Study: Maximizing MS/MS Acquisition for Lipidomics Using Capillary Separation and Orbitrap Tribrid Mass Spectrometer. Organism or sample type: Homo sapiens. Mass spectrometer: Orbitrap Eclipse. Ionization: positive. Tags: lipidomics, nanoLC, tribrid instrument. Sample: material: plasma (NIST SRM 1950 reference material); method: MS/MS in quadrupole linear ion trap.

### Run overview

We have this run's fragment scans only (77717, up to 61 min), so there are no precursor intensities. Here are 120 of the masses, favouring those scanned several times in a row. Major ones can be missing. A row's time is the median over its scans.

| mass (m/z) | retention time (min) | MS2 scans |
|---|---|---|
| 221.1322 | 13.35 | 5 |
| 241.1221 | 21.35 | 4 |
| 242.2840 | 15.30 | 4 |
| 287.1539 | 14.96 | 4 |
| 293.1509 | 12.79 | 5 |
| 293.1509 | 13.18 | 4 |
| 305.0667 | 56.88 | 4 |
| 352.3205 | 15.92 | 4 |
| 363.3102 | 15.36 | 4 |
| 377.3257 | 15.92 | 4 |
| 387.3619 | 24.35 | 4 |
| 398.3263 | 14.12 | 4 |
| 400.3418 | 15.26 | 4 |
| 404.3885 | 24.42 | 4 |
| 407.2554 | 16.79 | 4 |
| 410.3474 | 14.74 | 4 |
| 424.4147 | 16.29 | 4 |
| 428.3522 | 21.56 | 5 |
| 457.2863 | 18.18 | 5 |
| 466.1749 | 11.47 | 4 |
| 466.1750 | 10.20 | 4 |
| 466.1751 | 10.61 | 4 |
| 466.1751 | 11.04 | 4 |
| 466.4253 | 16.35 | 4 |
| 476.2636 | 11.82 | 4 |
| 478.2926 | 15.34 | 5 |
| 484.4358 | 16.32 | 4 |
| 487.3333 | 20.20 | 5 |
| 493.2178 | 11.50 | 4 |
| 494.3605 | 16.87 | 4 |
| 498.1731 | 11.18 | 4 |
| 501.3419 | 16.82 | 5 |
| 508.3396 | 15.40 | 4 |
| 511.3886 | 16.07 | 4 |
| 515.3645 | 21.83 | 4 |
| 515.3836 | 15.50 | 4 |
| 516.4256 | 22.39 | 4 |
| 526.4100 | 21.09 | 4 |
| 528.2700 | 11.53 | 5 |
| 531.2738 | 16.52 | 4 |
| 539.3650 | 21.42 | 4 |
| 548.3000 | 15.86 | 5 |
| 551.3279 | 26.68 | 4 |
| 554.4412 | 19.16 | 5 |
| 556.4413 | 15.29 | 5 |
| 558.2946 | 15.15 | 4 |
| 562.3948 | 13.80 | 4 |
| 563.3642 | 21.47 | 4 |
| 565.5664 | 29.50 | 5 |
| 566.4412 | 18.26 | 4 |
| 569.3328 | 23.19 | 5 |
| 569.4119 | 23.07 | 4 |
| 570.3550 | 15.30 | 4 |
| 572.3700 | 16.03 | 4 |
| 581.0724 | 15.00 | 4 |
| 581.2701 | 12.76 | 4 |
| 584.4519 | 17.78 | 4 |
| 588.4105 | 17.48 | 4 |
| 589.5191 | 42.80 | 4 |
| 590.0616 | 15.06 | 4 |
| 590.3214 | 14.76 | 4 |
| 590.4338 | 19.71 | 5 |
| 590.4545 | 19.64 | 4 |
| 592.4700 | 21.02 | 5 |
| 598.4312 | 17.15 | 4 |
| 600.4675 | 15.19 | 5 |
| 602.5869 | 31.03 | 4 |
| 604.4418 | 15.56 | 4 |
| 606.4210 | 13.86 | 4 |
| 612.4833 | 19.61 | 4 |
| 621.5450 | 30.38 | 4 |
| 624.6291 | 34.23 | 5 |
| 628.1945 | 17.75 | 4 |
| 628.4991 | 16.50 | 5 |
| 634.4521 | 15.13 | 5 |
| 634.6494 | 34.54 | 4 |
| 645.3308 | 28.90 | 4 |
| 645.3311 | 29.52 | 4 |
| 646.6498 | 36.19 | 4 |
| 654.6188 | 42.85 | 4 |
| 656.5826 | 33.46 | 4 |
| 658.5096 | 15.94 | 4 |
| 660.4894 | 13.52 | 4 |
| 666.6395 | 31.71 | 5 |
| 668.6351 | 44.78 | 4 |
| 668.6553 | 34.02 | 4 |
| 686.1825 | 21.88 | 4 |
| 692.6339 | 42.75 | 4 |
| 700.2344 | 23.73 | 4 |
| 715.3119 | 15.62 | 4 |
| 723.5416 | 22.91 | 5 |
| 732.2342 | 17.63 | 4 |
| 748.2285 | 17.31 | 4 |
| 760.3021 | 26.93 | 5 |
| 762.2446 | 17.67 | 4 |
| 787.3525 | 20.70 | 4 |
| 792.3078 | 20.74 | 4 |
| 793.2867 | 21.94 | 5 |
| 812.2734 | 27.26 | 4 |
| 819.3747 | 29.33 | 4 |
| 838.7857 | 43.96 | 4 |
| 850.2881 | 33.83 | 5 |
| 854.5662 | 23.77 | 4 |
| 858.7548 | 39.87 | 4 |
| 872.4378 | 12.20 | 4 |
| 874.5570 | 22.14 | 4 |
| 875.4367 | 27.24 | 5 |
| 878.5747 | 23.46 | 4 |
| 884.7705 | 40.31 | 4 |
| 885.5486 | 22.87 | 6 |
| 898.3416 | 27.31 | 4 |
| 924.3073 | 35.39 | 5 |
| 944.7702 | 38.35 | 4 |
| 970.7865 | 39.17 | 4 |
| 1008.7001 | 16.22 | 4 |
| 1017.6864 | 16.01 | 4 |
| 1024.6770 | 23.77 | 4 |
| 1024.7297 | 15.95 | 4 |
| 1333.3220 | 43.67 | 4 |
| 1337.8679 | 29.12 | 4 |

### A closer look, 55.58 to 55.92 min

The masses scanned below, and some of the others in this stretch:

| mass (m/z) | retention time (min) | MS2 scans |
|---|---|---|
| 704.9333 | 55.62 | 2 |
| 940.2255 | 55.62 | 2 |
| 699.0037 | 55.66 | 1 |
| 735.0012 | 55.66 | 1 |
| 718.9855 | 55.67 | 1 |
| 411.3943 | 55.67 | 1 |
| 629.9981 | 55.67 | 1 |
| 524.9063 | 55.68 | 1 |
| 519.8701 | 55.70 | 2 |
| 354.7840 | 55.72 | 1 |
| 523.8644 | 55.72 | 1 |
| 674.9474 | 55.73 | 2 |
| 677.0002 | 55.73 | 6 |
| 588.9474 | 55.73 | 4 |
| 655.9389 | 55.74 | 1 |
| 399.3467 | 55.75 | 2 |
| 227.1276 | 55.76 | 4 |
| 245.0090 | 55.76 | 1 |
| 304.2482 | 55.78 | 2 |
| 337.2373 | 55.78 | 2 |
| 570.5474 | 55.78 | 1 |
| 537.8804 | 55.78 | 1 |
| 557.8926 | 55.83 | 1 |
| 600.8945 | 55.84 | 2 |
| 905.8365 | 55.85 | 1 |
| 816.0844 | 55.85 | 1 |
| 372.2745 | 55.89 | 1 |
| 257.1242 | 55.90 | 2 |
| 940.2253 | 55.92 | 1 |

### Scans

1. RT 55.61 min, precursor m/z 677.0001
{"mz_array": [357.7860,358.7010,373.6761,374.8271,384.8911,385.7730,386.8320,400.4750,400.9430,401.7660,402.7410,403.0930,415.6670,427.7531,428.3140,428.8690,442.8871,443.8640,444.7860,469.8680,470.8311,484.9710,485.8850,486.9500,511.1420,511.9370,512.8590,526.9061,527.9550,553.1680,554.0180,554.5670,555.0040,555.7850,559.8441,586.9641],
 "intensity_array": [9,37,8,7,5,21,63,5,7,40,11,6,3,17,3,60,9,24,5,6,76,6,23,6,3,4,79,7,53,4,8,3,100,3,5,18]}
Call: Reads as inorganic or metal-containing ion.

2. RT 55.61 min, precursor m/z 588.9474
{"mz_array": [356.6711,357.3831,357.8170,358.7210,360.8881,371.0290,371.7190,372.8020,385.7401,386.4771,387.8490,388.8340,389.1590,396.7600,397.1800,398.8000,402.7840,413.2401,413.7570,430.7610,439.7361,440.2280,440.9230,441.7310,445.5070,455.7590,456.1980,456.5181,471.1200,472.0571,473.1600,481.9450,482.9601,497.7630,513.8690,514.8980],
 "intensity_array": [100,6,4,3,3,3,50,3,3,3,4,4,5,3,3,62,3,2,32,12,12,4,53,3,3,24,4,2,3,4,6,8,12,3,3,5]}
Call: Reads as inorganic or metal-containing ion.

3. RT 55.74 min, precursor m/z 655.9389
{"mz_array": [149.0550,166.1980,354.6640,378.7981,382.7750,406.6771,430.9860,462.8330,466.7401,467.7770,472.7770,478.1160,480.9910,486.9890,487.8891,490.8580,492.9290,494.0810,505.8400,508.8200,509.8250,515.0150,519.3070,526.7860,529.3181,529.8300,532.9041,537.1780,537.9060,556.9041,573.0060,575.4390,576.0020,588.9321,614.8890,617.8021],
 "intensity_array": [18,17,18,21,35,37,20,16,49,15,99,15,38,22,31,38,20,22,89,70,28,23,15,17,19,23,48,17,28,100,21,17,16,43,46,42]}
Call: Reads as inorganic or metal-containing ion.

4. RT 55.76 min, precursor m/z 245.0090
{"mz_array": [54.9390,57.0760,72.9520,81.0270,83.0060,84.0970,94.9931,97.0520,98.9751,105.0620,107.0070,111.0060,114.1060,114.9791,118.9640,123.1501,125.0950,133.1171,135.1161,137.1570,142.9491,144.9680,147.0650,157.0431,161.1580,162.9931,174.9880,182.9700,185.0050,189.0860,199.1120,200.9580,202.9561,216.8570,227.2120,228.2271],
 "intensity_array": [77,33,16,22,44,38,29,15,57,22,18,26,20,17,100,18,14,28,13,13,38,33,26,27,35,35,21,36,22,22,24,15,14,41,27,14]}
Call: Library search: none. Formula: undetermined.

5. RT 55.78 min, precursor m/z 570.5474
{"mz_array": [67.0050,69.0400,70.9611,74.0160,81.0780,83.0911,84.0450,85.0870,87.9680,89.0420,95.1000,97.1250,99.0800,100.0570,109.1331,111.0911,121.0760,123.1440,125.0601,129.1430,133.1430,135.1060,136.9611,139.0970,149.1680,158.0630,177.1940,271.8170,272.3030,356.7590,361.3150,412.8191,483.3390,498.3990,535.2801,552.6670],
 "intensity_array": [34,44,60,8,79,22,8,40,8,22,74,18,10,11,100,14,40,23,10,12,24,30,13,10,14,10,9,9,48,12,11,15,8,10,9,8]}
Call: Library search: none. Formula: undetermined.

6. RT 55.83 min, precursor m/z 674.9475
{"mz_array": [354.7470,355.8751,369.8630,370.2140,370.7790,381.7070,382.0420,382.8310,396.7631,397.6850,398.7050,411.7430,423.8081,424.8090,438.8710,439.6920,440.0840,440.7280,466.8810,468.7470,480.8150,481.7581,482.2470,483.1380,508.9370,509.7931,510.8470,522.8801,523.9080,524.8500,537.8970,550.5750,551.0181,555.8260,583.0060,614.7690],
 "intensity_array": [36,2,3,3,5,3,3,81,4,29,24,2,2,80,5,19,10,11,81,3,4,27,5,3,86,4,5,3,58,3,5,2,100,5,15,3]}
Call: Reads as inorganic or metal-containing ion.

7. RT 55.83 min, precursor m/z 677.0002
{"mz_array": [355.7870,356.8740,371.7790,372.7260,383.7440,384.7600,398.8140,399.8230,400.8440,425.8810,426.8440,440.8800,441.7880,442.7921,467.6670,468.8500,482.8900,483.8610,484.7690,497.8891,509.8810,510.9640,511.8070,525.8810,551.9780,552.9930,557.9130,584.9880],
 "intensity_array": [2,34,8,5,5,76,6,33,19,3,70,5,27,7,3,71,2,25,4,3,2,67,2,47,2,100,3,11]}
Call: Reads as inorganic or metal-containing ion.

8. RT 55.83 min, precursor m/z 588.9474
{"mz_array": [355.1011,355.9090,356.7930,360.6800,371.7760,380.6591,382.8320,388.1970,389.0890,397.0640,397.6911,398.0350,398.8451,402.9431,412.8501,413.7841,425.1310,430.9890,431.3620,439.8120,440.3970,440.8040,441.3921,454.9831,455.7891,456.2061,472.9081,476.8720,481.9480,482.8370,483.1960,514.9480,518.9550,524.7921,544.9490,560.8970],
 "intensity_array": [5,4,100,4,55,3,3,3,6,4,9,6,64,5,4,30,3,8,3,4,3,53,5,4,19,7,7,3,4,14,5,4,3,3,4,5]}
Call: Reads as inorganic or metal-containing ion.

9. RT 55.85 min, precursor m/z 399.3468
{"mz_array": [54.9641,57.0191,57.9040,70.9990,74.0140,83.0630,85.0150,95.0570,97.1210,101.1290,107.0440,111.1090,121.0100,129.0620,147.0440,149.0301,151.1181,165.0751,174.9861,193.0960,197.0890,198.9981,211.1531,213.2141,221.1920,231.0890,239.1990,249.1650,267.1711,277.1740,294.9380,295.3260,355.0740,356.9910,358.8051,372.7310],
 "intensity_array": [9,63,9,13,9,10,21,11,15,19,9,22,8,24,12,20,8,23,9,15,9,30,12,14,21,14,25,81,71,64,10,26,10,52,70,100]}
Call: Best ion formula, uncertain: C24H47O4+. Much of the strong signal is not assigned to this ion.

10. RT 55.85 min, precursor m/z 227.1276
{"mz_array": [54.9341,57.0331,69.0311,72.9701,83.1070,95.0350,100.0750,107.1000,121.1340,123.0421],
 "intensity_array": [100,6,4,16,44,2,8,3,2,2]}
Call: Ion formula C12H19O4+; adduct and structure open. A better scan would help confirm this. Much of the strong signal is not assigned to this ion.

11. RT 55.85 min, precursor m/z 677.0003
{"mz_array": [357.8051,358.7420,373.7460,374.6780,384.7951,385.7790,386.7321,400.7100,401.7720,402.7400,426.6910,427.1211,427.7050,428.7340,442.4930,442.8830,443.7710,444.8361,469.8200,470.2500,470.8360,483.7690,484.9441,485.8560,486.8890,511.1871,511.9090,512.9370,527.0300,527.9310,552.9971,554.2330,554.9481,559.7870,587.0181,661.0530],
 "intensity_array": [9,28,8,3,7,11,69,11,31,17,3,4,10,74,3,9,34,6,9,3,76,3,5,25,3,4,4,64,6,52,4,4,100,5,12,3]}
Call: Reads as inorganic or metal-containing ion.

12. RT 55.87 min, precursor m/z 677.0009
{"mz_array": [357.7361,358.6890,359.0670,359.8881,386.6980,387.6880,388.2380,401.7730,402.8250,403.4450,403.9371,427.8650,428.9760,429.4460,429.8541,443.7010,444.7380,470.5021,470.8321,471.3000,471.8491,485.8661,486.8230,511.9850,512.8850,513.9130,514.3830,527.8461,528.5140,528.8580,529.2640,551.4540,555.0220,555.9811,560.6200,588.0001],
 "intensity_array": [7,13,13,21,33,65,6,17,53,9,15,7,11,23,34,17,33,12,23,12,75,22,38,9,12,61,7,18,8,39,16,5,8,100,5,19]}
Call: Reads as inorganic or metal-containing ion.

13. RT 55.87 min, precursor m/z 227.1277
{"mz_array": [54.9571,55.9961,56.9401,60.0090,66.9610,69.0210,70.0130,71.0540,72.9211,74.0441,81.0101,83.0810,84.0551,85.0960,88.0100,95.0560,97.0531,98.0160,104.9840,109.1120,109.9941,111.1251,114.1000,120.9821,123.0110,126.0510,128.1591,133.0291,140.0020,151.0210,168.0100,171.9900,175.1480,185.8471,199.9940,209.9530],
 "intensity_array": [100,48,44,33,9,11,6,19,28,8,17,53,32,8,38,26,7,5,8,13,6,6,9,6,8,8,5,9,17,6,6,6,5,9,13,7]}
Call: Ion formula C12H19O4+; adduct and structure open. A better scan would help confirm this. Much of the strong signal is not assigned to this ion.

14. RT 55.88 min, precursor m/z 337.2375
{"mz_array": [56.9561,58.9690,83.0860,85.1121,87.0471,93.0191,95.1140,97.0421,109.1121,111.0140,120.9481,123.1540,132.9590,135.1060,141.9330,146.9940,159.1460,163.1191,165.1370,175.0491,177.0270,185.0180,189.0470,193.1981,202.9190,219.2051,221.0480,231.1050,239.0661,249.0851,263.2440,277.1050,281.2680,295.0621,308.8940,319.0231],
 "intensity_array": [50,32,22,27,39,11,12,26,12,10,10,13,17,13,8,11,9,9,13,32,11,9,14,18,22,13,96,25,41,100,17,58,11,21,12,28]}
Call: Best ion formula, uncertain: C20H33O4+. Much of the strong signal is not assigned to this ion.

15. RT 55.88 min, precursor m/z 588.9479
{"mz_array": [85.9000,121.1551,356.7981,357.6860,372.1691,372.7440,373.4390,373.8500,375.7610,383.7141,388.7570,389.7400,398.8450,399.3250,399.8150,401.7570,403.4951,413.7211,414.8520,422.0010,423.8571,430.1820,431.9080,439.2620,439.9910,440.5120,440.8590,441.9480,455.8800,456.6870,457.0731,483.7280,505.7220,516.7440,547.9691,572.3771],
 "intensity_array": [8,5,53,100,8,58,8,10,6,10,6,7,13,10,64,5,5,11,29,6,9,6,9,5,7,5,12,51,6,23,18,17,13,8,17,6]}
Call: Reads as inorganic or metal-containing ion.

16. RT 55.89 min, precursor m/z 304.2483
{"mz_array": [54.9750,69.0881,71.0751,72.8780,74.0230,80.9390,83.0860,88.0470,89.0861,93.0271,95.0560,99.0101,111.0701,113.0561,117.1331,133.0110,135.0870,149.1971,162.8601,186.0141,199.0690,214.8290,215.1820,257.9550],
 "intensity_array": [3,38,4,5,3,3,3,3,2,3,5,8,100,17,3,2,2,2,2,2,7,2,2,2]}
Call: Best ion formula, uncertain: C16H34NO4+. This ion alone may not settle the call. Much of the strong signal is not assigned to this ion.

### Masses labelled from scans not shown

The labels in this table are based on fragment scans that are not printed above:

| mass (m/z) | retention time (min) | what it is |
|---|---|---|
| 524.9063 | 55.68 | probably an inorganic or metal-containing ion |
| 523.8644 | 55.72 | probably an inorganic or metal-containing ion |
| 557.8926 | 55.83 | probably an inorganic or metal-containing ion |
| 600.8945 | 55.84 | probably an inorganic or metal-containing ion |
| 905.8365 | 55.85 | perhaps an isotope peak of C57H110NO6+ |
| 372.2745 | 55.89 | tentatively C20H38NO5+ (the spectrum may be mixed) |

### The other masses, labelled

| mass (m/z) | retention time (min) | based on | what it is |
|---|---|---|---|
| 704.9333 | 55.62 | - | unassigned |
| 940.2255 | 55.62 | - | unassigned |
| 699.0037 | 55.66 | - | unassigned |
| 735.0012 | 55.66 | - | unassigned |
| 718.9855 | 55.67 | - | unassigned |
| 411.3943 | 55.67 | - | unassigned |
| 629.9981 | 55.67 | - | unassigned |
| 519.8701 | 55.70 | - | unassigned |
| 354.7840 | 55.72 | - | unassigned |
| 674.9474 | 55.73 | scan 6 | probably an inorganic or metal-containing ion |
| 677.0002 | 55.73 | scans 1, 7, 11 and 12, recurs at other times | probably an inorganic or metal-containing ion (perhaps background, or a peak's tail) |
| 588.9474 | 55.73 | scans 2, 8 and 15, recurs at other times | probably an inorganic or metal-containing ion (perhaps background, or a peak's tail) |
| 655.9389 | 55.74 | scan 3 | probably an inorganic or metal-containing ion |
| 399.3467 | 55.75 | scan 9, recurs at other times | tentatively C24H47O4+ (the spectrum may be mixed) (perhaps background, or a peak's tail) |
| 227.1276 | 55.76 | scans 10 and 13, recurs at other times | probably C12H19O4+ (the spectrum may be mixed) (perhaps background, or a peak's tail) |
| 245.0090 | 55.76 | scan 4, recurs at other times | unassigned (perhaps background, or a peak's tail) |
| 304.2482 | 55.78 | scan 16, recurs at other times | tentatively C16H34NO4+ (the spectrum may be mixed) (perhaps background, or a peak's tail) |
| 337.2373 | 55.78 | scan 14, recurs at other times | tentatively C20H33O4+ (the spectrum may be mixed) (perhaps background, or a peak's tail) |
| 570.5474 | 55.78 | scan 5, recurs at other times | unassigned (perhaps background, or a peak's tail) |
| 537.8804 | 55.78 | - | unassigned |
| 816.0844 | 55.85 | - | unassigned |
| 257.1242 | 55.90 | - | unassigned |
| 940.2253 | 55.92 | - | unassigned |